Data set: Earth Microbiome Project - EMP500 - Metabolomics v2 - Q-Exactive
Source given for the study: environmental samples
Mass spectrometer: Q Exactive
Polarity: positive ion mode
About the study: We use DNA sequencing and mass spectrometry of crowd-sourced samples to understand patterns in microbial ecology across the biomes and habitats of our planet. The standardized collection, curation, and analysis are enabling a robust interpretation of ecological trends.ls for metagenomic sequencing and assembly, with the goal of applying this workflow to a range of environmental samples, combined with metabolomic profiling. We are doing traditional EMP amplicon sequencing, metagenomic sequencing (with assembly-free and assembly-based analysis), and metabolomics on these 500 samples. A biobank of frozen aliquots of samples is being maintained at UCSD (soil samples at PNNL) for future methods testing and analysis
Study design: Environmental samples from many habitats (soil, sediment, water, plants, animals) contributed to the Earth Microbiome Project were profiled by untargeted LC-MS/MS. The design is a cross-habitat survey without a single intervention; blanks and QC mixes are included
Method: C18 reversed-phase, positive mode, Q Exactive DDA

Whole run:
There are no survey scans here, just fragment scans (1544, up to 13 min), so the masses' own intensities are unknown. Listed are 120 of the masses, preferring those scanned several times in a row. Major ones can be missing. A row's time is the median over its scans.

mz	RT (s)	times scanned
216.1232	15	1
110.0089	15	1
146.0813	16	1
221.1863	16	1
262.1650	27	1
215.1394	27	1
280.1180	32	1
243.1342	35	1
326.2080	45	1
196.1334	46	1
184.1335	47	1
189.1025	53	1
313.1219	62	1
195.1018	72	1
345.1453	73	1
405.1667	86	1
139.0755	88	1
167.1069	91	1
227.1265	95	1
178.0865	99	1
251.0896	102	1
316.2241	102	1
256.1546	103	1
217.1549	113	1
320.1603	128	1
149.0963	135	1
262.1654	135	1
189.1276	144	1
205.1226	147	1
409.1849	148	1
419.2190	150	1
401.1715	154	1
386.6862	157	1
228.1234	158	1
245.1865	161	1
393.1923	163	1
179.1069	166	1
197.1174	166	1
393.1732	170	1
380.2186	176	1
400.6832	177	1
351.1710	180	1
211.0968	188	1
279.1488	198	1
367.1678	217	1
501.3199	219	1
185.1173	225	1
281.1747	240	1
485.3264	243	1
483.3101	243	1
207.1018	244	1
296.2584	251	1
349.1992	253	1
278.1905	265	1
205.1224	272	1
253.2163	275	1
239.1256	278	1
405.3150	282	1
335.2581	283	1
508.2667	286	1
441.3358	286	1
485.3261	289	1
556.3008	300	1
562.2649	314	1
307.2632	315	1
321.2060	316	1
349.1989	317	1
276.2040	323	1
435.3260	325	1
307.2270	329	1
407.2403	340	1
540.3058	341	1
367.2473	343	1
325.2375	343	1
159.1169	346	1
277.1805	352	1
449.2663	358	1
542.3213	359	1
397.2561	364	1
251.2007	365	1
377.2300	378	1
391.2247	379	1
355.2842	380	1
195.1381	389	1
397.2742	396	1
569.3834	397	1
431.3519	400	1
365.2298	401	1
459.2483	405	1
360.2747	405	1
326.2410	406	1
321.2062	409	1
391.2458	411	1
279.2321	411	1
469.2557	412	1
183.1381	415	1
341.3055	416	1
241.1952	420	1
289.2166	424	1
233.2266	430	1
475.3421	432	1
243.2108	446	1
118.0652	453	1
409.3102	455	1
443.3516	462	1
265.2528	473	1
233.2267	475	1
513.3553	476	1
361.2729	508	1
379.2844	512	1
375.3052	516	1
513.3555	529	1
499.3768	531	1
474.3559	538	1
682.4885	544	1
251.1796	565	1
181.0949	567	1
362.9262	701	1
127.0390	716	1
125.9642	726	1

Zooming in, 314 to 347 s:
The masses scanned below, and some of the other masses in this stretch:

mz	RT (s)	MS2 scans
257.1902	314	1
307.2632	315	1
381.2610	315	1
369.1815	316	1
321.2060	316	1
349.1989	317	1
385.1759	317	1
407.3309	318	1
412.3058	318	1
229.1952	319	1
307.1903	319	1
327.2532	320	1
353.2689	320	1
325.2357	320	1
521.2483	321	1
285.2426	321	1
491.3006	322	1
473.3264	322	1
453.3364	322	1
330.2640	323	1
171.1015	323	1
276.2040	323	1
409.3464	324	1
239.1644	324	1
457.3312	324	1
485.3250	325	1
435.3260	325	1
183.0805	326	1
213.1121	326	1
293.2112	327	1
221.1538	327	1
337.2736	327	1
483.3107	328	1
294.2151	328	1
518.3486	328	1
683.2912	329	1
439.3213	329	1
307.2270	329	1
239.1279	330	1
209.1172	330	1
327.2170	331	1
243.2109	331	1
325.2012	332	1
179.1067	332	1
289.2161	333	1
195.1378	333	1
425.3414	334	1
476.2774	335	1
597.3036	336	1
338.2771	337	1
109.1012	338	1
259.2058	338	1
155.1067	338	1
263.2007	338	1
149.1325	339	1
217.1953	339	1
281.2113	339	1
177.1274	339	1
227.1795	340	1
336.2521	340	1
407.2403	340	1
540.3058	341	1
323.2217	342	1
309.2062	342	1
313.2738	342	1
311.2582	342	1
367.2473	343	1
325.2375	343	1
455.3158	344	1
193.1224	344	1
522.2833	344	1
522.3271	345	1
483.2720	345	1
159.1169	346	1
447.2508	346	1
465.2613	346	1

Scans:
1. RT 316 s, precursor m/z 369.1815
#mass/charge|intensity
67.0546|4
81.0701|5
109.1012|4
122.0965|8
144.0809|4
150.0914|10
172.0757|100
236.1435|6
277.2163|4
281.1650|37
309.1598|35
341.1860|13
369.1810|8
C21H25N2O4+; most likely C21H24N2O4 as [M+H]+. No structure assigned. Estimated probability 0.79.
Assigned peaks: 369.1810 = C21H25N2O4+ precursor; 341.1860 = C20H25N2O3+ loss of CO; 309.1598 = C19H21N2O2+ loss of C2H4O2; 281.1650 = C18H21N2O+ loss of C3H4O3; 236.1435 = C17H18N+; 172.0757 = C11H10NO+; 150.0914 = C9H12NO+; 144.0809 = C10H10N+; 122.0965 = C8H12N+; 109.1012 = C8H13+; 81.0701 = C6H9+; 67.0546 = C5H7+

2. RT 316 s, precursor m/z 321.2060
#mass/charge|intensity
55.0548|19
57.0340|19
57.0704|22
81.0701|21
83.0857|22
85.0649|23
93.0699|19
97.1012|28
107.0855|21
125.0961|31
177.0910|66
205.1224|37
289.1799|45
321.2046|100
C19H29O4+; most likely C19H28O4 as [M+H]+. No structure assigned. Estimated probability 0.78.
Assigned peaks: 321.2046 = C19H29O4+ precursor; 289.1799 = C18H25O3+ loss of CH4O; 205.1224 = C13H17O2+; 177.0910 = C11H13O2+; 125.0961 = C8H13O+; 107.0855 = C8H11+; 97.1012 = C7H13+; 93.0699 = C7H9+; 85.0649 = C5H9O+; 83.0857 = C6H11+; 81.0701 = C6H9+; 57.0704 = C4H9+; 57.0340 = C3H5O+; 55.0548 = C4H7+

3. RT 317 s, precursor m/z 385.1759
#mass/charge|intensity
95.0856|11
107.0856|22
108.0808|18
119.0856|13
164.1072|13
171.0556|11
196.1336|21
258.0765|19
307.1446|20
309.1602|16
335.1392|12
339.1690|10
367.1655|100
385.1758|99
C21H25N2O5+; most likely C21H24N2O5 as [M+H]+. No structure assigned. Estimated probability 0.91.
Assigned peaks: 385.1758 = C21H25N2O5+ precursor; 367.1655 = C21H23N2O4+ loss of H2O; 335.1392 = C20H19N2O3+; 309.1602 = C19H21N2O2+ loss of C2H4O3; 307.1446 = C19H19N2O2+ loss of C2H6O3; 258.0765 = C14H12NO4+; 196.1336 = C11H18NO2+; 171.0556 = C10H7N2O+; 164.1072 = C10H14NO+; 119.0856 = C9H11+; 108.0808 = C7H10N+; 107.0856 = C8H11+; 95.0856 = C7H11+

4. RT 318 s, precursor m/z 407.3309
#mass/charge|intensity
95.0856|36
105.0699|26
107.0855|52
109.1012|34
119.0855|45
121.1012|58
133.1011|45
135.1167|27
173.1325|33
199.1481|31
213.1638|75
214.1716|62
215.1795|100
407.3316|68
The ion is C29H43O+. Estimated probability 0.95. Class: Prenol lipids.
Assigned peaks: 407.3316 = C29H43O+ precursor; 215.1795 = C16H23+; 214.1716 = C16H22+•; 213.1638 = C16H21+; 199.1481 = C15H19+; 173.1325 = C13H17+; 119.0855 = C9H11+; 109.1012 = C8H13+; 107.0855 = C8H11+; 105.0699 = C8H9+; 95.0856 = C7H11+

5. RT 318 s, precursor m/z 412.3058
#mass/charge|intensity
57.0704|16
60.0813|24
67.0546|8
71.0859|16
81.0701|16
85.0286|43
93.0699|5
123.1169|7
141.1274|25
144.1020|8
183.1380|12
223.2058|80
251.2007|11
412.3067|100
Lipid: CAR 16:2;O (C23H41NO5, [M+H]+).
Assigned peaks: 412.3067 = C23H42NO5+ precursor; 251.2007 = C16H27O2+; 223.2058 = C15H27O+; 183.1380 = C11H19O2+; 144.1020 = C7H14NO2+; 141.1274 = C9H17O+; 123.1169 = C9H15+; 93.0699 = C7H9+; 85.0286 = C4H5O2+; 81.0701 = C6H9+; 71.0859 = C5H11+; 67.0546 = C5H7+; 60.0813 = C3H10N+; 57.0704 = C4H9+

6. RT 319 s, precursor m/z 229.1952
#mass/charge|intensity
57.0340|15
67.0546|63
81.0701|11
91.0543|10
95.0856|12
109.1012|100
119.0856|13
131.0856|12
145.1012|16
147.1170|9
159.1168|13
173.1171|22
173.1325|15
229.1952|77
The ion is C17H25+. Estimated probability 0.99.
Assigned peaks: 229.1952 = C17H25+ precursor; 173.1325 = C13H17+ loss of C4H8; 159.1168 = C12H15+ loss of C5H10; 145.1012 = C11H13+ loss of C6H12; 131.0856 = C10H11+ loss of C7H14; 119.0856 = C9H11+; 109.1012 = C8H13+; 95.0856 = C7H11+; 91.0543 = C7H7+; 81.0701 = C6H9+; 67.0546 = C5H7+

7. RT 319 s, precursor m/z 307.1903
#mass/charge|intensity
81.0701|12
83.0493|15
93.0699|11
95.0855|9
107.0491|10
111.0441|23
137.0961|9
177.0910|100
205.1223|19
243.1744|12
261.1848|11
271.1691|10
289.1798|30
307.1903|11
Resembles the [M+H-2H2O]+ spectrum of FA 18:2;O3 (m/z 293.2111); the precursor differs by +O -H2. That gives C18H27O4+. Treat the relationship as a lead only.
Assigned peaks: 307.1903 = C18H27O4+ precursor; 289.1798 = C18H25O3+ loss of H2O; 271.1691 = C18H23O2+ loss of 2 H2O; 261.1848 = C17H25O2+ loss of CH2O2; 243.1744 = C17H23O+ loss of CH2O2 + H2O; 177.0910 = C11H13O2+; 137.0961 = C9H13O+; 111.0441 = C6H7O2+; 107.0491 = C7H7O+; 95.0855 = C7H11+; 93.0699 = C7H9+; 83.0493 = C5H7O+; 81.0701 = C6H9+

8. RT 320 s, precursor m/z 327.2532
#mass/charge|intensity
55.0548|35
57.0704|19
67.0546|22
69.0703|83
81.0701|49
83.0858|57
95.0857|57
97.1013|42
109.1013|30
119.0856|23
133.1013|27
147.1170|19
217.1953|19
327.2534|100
The ion is C19H35O4+. Estimated probability 1.00.
Assigned peaks: 327.2534 = C19H35O4+ precursor; 217.1953 = C16H25+; 119.0856 = C9H11+; 109.1013 = C8H13+; 97.1013 = C7H13+; 95.0857 = C7H11+; 83.0858 = C6H11+; 81.0701 = C6H9+; 69.0703 = C5H9+; 67.0546 = C5H7+; 57.0704 = C4H9+; 55.0548 = C4H7+

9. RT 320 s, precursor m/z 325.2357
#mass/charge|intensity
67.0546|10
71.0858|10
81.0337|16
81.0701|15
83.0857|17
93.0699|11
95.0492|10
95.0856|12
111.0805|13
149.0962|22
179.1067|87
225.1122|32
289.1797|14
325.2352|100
Small ions: 149.0962 C10H13O+, 111.0805 C7H11O+, 95.0856 C7H11+, 95.0492 C6H7O+, 93.0699 C7H9+, 83.0857 C6H11+, 81.0701 C6H9+, 81.0337 C5H5O+, 71.0858 C5H11+, 67.0546 C5H7+. No confident formula. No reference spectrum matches.

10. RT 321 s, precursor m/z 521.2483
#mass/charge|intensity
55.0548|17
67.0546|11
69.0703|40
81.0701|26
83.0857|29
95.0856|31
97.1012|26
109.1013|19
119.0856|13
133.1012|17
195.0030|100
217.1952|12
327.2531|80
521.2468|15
Small ions: 119.0856 C9H11+, 109.1013 C8H13+, 97.1012 C7H13+, 95.0856 C7H11+, 83.0857 C6H11+, 81.0701 C6H9+, 69.0703 C5H9+, 67.0546 C5H7+, 55.0548 C4H7+. No confident formula. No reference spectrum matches.

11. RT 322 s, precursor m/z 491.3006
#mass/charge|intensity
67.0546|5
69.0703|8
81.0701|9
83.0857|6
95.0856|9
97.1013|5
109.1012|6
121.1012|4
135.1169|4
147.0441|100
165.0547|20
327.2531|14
The ion is C28H43O7+. Estimated probability 0.98.
Assigned peaks: 327.2531 = C19H35O4+; 165.0547 = C9H9O3+; 147.0441 = C9H7O2+; 109.1012 = C8H13+; 97.1013 = C7H13+; 95.0856 = C7H11+; 83.0857 = C6H11+; 81.0701 = C6H9+; 69.0703 = C5H9+; 67.0546 = C5H7+

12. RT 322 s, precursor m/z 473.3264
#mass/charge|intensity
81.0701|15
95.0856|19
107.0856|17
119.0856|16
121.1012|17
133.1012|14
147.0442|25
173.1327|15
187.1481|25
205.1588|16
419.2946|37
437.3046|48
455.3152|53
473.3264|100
The ion is C29H45O5+. Estimated probability 1.00.
Assigned peaks: 473.3264 = C29H45O5+ precursor; 455.3152 = C29H43O4+ loss of H2O; 437.3046 = C29H41O3+ loss of 2 H2O; 419.2946 = C29H39O2+ loss of 3 H2O; 205.1588 = C14H21O+; 187.1481 = C14H19+; 173.1327 = C13H17+; 147.0442 = C9H7O2+; 119.0856 = C9H11+; 107.0856 = C8H11+; 95.0856 = C7H11+; 81.0701 = C6H9+

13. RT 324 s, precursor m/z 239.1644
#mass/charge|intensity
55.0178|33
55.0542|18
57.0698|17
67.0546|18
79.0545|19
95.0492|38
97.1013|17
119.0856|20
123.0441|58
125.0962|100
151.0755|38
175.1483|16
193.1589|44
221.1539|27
The ion is C14H23O3+. Estimated probability 1.00.
Assigned peaks: 221.1539 = C14H21O2+ loss of H2O; 193.1589 = C13H21O+ loss of CH2O2; 175.1483 = C13H19+ loss of CH2O2 + H2O; 151.0755 = C9H11O2+ loss of C5H12O; 125.0962 = C8H13O+; 123.0441 = C7H7O2+; 119.0856 = C9H11+; 97.1013 = C7H13+; 95.0492 = C6H7O+; 79.0545 = C6H7+; 67.0546 = C5H7+; 57.0698 = C4H9+; 55.0542 = C4H7+; 55.0178 = C3H3O+

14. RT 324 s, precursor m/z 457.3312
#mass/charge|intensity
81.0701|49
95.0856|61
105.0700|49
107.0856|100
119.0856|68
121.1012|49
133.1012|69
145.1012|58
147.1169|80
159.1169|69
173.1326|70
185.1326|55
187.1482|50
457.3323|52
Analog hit: 9-acetyl-17-hydroxy-10,14-dimethyl-20-oxahexacyclo[11.9.0.0<2,10>.0<4,9>.0<14, 19>.0<19,21>]docosane | CC(=O)C12CCCCC1CC1C3CC4OC45CC(O)CCC5(C)C3CCC12C | [M+H-H2O]+ | delta +88.0524 | +C4H8O2. Ion formula C29H45O4+. Treat the relationship as a lead only.
Assigned peaks: 457.3323 = C29H45O4+ precursor; 187.1482 = C14H19+; 185.1326 = C14H17+; 173.1326 = C13H17+; 159.1169 = C12H15+; 145.1012 = C11H13+; 119.0856 = C9H11+; 107.0856 = C8H11+; 105.0700 = C8H9+; 95.0856 = C7H11+; 81.0701 = C6H9+

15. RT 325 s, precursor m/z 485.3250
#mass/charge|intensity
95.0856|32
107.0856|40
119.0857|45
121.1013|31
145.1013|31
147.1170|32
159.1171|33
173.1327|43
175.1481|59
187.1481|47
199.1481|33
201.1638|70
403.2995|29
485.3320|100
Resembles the [M+H]+ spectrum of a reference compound (C=C(C)C1CCC2(C(=O)O)CCC3(C)C(CCC4C5(C)CCC(=O)C(C)(C)C5C(O)CC43C)C12, m/z 471.3469); the precursor differs by +O -H2. Ion C30H45O5+, neutral C30H44O5. Suggests CH2 oxidized to a carbonyl. The scaffold is a hypothesis.
Assigned peaks: 485.3320 = C30H45O5+ precursor; 403.2995 = C29H39O+; 201.1638 = C15H21+; 199.1481 = C15H19+; 187.1481 = C14H19+; 175.1481 = C13H19+; 173.1327 = C13H17+; 159.1171 = C12H15+; 145.1013 = C11H13+; 119.0857 = C9H11+; 107.0856 = C8H11+; 95.0856 = C7H11+

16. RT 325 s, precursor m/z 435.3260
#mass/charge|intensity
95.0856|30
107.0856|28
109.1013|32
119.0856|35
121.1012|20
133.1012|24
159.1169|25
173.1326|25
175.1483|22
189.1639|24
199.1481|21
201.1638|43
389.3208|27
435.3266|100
The ion is C30H43O2+. Estimated probability 1.00. Class: Prenol lipids.
Assigned peaks: 435.3266 = C30H43O2+ precursor; 389.3208 = C29H41+ loss of CH2O2; 201.1638 = C15H21+; 199.1481 = C15H19+; 189.1639 = C14H21+; 175.1483 = C13H19+; 173.1326 = C13H17+; 159.1169 = C12H15+; 119.0856 = C9H11+; 109.1013 = C8H13+; 107.0856 = C8H11+; 95.0856 = C7H11+

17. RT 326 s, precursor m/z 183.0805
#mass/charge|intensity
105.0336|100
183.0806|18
The ion is C13H11O+. Estimated probability 1.00. Class: Benzene and substituted derivatives.
Assigned peaks: 183.0806 = C13H11O+ precursor; 105.0336 = C7H5O+ loss of C6H6

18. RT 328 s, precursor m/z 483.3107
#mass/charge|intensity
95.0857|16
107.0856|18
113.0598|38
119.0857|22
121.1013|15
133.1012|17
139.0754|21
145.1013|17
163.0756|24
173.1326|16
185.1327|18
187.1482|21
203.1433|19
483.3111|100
The ion is C30H43O5+. Estimated probability 0.96. Class: Prenol lipids.
Assigned peaks: 483.3111 = C30H43O5+ precursor; 203.1433 = C14H19O+; 187.1482 = C14H19+; 185.1327 = C14H17+; 173.1326 = C13H17+; 163.0756 = C10H11O2+; 145.1013 = C11H13+; 139.0754 = C8H11O2+; 119.0857 = C9H11+; 113.0598 = C6H9O2+; 107.0856 = C8H11+; 95.0857 = C7H11+

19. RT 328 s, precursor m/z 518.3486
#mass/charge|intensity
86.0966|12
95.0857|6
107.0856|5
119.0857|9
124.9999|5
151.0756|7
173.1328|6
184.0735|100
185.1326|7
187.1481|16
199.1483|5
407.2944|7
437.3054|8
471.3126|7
Formula candidates: C30H48NO6+ 0.84. Under C30H48NO6+: fragments: 437.3054 C29H41O3+, 407.2944 C28H39O2+, 199.1483 C15H19+, 187.1481 C14H19+, 185.1326 C14H17+, 173.1328 C13H17+, 151.0756 C9H11O2+, 119.0857 C9H11+, 107.0856 C8H11+, 95.0857 C7H11+, 86.0966 C5H12N+. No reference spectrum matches.

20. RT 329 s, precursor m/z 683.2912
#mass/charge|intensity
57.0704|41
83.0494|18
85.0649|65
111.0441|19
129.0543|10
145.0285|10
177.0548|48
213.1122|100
Level 4: C33H46O15 | [M+H]+.
Assigned peaks: 213.1122 = C11H17O4+; 177.0548 = C10H9O3+; 145.0285 = C9H5O2+; 129.0543 = C6H9O3+; 111.0441 = C6H7O2+; 85.0649 = C5H9O+; 83.0494 = C5H7O+; 57.0704 = C4H9+

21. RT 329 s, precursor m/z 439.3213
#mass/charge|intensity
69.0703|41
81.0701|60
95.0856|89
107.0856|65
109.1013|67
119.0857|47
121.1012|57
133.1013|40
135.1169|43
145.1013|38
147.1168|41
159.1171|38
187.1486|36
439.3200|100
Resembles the [M+H]+ spectrum of a known compound (CC(=CCCC(C)C1CCC2(C)C3=CCC4C(C)(C)C(=O)CCC4(C)C3CCC12C)C(=O)O, m/z 455.3520); the precursor differs by -CH4. Likely C29H42O3, observed as [M+H]+. The formula is firmer than the structure.
Assigned peaks: 439.3200 = C29H43O3+ precursor; 187.1486 = C14H19+; 159.1171 = C12H15+; 145.1013 = C11H13+; 119.0857 = C9H11+; 109.1013 = C8H13+; 107.0856 = C8H11+; 95.0856 = C7H11+; 81.0701 = C6H9+; 69.0703 = C5H9+

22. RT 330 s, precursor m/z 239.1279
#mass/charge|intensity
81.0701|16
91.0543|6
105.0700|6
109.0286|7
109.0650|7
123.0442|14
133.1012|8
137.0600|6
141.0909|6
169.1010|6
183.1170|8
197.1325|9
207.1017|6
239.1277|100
C13H19O4+; most likely C13H18O4 as [M+H]+. No structure assigned. Estimated probability 0.96.
Assigned peaks: 239.1277 = C13H19O4+ precursor; 207.1017 = C12H15O3+ loss of CH4O; 141.0909 = C8H13O2+ loss of C5H6O2; 137.0600 = C8H9O2+; 123.0442 = C7H7O2+; 109.0650 = C7H9O+; 109.0286 = C6H5O2+; 105.0700 = C8H9+; 91.0543 = C7H7+; 81.0701 = C6H9+

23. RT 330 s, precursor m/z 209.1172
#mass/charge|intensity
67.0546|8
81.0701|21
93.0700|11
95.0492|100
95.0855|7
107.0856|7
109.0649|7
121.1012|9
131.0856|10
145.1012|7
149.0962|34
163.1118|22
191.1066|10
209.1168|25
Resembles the [M+H-H2O]+ spectrum of FA 18:3;O2 (m/z 293.2111); the precursor differs by -C6H12. Ion formula C12H17O3+. The formula is firmer than the structure.
Assigned peaks: 209.1168 = C12H17O3+ precursor; 191.1066 = C12H15O2+ loss of H2O; 163.1118 = C11H15O+ loss of CH2O2; 149.0962 = C10H13O+ loss of C2H4O2; 145.1012 = C11H13+ loss of CH2O2 + H2O; 131.0856 = C10H11+ loss of C2H6O3; 109.0649 = C7H9O+; 107.0856 = C8H11+; 95.0855 = C7H11+; 95.0492 = C6H7O+; 93.0700 = C7H9+; 81.0701 = C6H9+; 67.0546 = C5H7+

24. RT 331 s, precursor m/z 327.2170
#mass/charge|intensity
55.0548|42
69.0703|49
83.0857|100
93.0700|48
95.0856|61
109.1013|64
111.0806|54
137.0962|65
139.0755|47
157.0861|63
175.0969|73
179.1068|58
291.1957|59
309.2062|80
The ion is C18H31O5+. Estimated probability 0.95.
Assigned peaks: 309.2062 = C18H29O4+ loss of H2O; 291.1957 = C18H27O3+ loss of 2 H2O; 179.1068 = C11H15O2+; 175.0969 = C8H15O4+; 157.0861 = C8H13O3+; 139.0755 = C8H11O2+; 137.0962 = C9H13O+; 111.0806 = C7H11O+; 109.1013 = C8H13+; 95.0856 = C7H11+; 93.0700 = C7H9+; 83.0857 = C6H11+; 69.0703 = C5H9+; 55.0548 = C4H7+

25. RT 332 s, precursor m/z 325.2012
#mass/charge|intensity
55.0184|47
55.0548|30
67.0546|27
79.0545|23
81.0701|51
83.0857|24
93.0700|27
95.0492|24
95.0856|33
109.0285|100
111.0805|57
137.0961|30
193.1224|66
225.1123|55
The ion is C18H29O5+. Estimated probability 0.99.
Assigned peaks: 225.1123 = C12H17O4+; 193.1224 = C12H17O2+; 137.0961 = C9H13O+; 111.0805 = C7H11O+; 109.0285 = C6H5O2+; 95.0856 = C7H11+; 95.0492 = C6H7O+; 93.0700 = C7H9+; 83.0857 = C6H11+; 81.0701 = C6H9+; 79.0545 = C6H7+; 67.0546 = C5H7+; 55.0548 = C4H7+; 55.0184 = C3H3O+

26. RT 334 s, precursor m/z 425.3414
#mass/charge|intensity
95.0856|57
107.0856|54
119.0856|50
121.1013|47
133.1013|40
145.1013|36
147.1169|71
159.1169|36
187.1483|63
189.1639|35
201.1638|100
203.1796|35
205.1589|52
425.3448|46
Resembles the [M+H]+ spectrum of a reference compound (CC(=CCCC(C)C1CCC2(C)C3=CCC4C(C)(C)C(=O)CCC4(C)C3CCC12C)C(=O)O, m/z 455.3520); the precursor differs by -CH2O. So [M+H]+ of C29H44O2. The formula is firmer than the structure.
Assigned peaks: 425.3448 = C29H45O2+ precursor; 205.1589 = C14H21O+; 203.1796 = C15H23+; 201.1638 = C15H21+; 189.1639 = C14H21+; 187.1483 = C14H19+; 159.1169 = C12H15+; 145.1013 = C11H13+; 119.0856 = C9H11+; 107.0856 = C8H11+; 95.0856 = C7H11+

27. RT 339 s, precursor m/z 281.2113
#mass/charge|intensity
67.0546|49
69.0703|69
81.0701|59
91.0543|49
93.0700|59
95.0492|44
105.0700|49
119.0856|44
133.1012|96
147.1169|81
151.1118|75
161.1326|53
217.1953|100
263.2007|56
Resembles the [M+H]+ spectrum of FA 18:3;O (m/z 295.2268); the precursor differs by -CH2. Formula C17H28O3, [M+H]+. Reads as one CH2 fewer (demethylated form or lower homolog). The link is tentative.
Assigned peaks: 263.2007 = C17H27O2+ loss of H2O; 161.1326 = C12H17+; 151.1118 = C10H15O+; 119.0856 = C9H11+; 105.0700 = C8H9+; 95.0492 = C6H7O+; 93.0700 = C7H9+; 91.0543 = C7H7+; 81.0701 = C6H9+; 69.0703 = C5H9+; 67.0546 = C5H7+

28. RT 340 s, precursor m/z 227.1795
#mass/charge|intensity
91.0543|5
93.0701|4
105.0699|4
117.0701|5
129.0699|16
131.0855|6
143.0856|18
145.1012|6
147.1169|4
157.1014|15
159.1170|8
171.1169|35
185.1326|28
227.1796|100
The ion is C17H23+. Estimated probability 1.00.
Assigned peaks: 227.1796 = C17H23+ precursor; 185.1326 = C14H17+ loss of C3H6; 171.1169 = C13H15+ loss of C4H8; 159.1170 = C12H15+ loss of C5H8; 157.1014 = C12H13+ loss of C5H10; 145.1012 = C11H13+ loss of C6H10; 143.0856 = C11H11+ loss of C6H12; 131.0855 = C10H11+ loss of C7H12; 129.0699 = C10H9+ loss of C7H14; 117.0701 = C9H9+; 105.0699 = C8H9+; 93.0701 = C7H9+; 91.0543 = C7H7+

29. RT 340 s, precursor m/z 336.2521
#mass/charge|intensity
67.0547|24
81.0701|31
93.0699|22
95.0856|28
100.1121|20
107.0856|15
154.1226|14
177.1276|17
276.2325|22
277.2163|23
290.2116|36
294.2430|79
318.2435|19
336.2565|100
The ion is C20H34NO3+. Estimated probability 0.99.
Assigned peaks: 336.2565 = C20H34NO3+ precursor; 318.2435 = C20H32NO2+ loss of H2O; 294.2430 = C18H32NO2+ loss of C2H2O; 290.2116 = C18H28NO2+ loss of C2H6O; 277.2163 = C18H29O2+ loss of C2H5NO; 276.2325 = C18H30NO+ loss of C2H4O2; 177.1276 = C12H17O+; 154.1226 = C9H16NO+; 107.0856 = C8H11+; 100.1121 = C6H14N+; 95.0856 = C7H11+; 93.0699 = C7H9+; 81.0701 = C6H9+; 67.0547 = C5H7+

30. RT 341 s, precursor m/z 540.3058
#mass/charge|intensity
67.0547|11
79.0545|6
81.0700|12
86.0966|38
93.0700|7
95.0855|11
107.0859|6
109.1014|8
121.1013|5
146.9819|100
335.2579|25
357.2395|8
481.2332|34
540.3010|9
Tentatively the lipid LPC 18:3 (C26H48NO7P, [M+Na]+). Estimated probability 0.63.
Assigned peaks: 540.3010 = C26H48NNaO7P+ precursor; 481.2332 = C23H39NaO7P+ loss of C3H9N; 335.2579 = C21H35O3+; 146.9819 = C2H5NaO4P+; 109.1014 = C8H13+; 107.0859 = C8H11+; 95.0855 = C7H11+; 93.0700 = C7H9+; 86.0966 = C5H12N+; 81.0700 = C6H9+; 79.0545 = C6H7+; 67.0547 = C5H7+

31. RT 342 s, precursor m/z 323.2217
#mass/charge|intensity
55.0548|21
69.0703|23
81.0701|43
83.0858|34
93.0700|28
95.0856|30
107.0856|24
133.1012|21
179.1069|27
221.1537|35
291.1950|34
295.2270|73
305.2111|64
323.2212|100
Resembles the [M+H-H2O]+ spectrum of FA 18:3;O2 (m/z 293.2111); the precursor differs by +CH2O. Ion formula C19H31O4+. The formula is firmer than the structure.
Assigned peaks: 323.2212 = C19H31O4+ precursor; 305.2111 = C19H29O3+ loss of H2O; 179.1069 = C11H15O2+; 107.0856 = C8H11+; 95.0856 = C7H11+; 93.0700 = C7H9+; 83.0858 = C6H11+; 81.0701 = C6H9+; 69.0703 = C5H9+; 55.0548 = C4H7+

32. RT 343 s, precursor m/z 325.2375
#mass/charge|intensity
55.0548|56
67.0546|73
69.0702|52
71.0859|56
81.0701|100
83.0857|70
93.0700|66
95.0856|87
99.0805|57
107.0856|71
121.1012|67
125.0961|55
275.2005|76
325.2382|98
Level 3: related to FA 18:3;O, with +CH2O (+30.0106 Da). That gives C19H32O4 ([M+H]+). The link is tentative.
Assigned peaks: 325.2382 = C19H33O4+ precursor; 125.0961 = C8H13O+; 107.0856 = C8H11+; 99.0805 = C6H11O+; 95.0856 = C7H11+; 93.0700 = C7H9+; 83.0857 = C6H11+; 81.0701 = C6H9+; 71.0859 = C5H11+; 69.0702 = C5H9+; 67.0546 = C5H7+; 55.0548 = C4H7+

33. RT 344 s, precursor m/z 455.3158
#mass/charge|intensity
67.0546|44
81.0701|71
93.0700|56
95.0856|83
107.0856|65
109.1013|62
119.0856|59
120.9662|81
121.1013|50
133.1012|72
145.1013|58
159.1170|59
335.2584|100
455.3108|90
Small ions: 159.1170 C12H15+, 145.1013 C11H13+, 119.0856 C9H11+, 109.1013 C8H13+, 107.0856 C8H11+, 95.0856 C7H11+, 93.0700 C7H9+, 81.0701 C6H9+, 67.0546 C5H7+. No confident formula. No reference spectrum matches.

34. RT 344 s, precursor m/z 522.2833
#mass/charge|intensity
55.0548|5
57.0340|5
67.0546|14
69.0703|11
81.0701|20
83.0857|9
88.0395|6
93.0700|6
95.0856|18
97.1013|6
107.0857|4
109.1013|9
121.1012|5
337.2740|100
The ion is C24H45NO9P+. Estimated probability 0.99. Class: Glycerophospholipids.
Assigned peaks: 337.2740 = C21H37O3+; 109.1013 = C8H13+; 107.0857 = C8H11+; 97.1013 = C7H13+; 95.0856 = C7H11+; 93.0700 = C7H9+; 88.0395 = C3H6NO2+; 83.0857 = C6H11+; 81.0701 = C6H9+; 69.0703 = C5H9+; 67.0546 = C5H7+; 57.0340 = C3H5O+; 55.0548 = C4H7+

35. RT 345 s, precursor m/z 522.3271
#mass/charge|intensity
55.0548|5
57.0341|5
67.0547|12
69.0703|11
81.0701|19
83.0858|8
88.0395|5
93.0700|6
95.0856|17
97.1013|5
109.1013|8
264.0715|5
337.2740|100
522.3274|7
Best ion formula, uncertain: C25H48NO10+. Estimated probability 0.51.
Assigned peaks: 522.3274 = C25H48NO10+ precursor; 337.2740 = C21H37O3+; 264.0715 = C9H14NO8+; 109.1013 = C8H13+; 97.1013 = C7H13+; 95.0856 = C7H11+; 93.0700 = C7H9+; 88.0395 = C3H6NO2+; 83.0858 = C6H11+; 81.0701 = C6H9+; 69.0703 = C5H9+; 67.0547 = C5H7+; 57.0341 = C3H5O+; 55.0548 = C4H7+

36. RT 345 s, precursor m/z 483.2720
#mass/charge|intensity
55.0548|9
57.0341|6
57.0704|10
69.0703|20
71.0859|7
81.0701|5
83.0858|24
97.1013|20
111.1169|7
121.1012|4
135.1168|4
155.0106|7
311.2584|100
C22H44O9P+; most likely C22H43O9P as [M+H]+. No structure assigned. Estimated probability 0.98. Class: Glycerophospholipids.
Assigned peaks: 311.2584 = C19H35O3+; 155.0106 = C3H8O5P+; 111.1169 = C8H15+; 97.1013 = C7H13+; 83.0858 = C6H11+; 81.0701 = C6H9+; 71.0859 = C5H11+; 69.0703 = C5H9+; 57.0704 = C4H9+; 57.0341 = C3H5O+; 55.0548 = C4H7+

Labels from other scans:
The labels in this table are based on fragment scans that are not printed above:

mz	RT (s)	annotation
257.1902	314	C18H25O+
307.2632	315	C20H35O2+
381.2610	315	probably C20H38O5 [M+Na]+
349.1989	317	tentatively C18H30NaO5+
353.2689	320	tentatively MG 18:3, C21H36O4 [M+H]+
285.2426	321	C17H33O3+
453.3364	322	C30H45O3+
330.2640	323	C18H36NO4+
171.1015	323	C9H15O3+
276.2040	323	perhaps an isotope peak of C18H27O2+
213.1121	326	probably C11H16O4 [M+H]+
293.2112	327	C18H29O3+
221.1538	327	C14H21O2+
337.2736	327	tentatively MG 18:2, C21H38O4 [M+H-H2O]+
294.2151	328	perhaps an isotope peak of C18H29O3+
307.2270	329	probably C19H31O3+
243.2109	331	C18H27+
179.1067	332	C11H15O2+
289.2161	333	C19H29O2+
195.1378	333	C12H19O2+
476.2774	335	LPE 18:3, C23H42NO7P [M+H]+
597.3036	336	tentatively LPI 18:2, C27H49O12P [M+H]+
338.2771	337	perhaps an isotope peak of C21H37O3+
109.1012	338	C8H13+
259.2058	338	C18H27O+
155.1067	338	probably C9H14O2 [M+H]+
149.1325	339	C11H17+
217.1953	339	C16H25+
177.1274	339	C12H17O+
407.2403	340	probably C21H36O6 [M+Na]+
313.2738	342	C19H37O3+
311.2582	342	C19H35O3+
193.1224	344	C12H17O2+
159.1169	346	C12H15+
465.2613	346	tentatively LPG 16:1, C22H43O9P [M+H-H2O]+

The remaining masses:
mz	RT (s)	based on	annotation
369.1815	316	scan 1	probably C21H24N2O4 [M+H]+
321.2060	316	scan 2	probably C19H28O4 [M+H]+
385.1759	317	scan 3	probably C21H24N2O5 [M+H]+
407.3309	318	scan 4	C29H43O+
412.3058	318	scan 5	CAR 16:2;O, C23H41NO5 [M+H]+
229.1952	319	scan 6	C17H25+
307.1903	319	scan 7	C18H27O4+
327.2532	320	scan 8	C19H35O4+
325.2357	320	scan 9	no label
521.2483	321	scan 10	no label
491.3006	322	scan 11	C28H43O7+
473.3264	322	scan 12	C29H45O5+
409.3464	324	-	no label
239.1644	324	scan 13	C14H23O3+
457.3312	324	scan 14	C29H45O4+
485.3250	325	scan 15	probably C30H44O5 [M+H]+
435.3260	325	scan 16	C30H43O2+
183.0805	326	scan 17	C13H11O+
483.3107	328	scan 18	C30H43O5+
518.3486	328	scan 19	no label
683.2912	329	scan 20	probably C33H46O15 [M+H]+
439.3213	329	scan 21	probably C29H42O3 [M+H]+
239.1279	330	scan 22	probably C13H18O4 [M+H]+
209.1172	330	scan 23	C12H17O3+
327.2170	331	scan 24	C18H31O5+
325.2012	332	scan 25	C18H29O5+
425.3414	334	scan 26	probably C29H44O2 [M+H]+
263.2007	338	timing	probably [M+H-H2O]+ of the molecule that gives 281.2113 (C17H28O3)
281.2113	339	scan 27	probably C17H28O3 [M+H]+
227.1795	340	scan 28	C17H23+
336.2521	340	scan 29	C20H34NO3+
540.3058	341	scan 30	tentatively LPC 18:3, C26H48NO7P [M+Na]+
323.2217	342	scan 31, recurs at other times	C19H31O4+ (perhaps background, or a peak's tail)
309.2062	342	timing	probably [2M+H]+ of the molecule that gives 155.1067 (C9H14O2)
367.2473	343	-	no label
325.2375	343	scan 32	probably C19H32O4 [M+H]+
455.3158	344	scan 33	no label
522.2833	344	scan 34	C24H45NO9P+
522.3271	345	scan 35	tentatively C25H48NO10+
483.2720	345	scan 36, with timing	probably [M+H]+ of the molecule that gives 465.2613 (tentatively LPG 16:1)
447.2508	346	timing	probably [M+H-2H2O]+ of the molecule that gives 465.2613 (tentatively LPG 16:1)

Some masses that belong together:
- At 338 s, 2 masses probably come from one molecule, C9H14O2: 155.1067 [M+H]+ and 309.2062 [2M+H]+.
- At 339 s, 2 masses probably come from one molecule, C17H28O3: 281.2113 [M+H]+ and 263.2007 [M+H-H2O]+.
- At 346 s, 3 masses probably come from one molecule, tentatively LPG 16:1 (C22H43O9P): 465.2613 [M+H-H2O]+, 483.2720 [M+H]+ and 447.2508 [M+H-2H2O]+.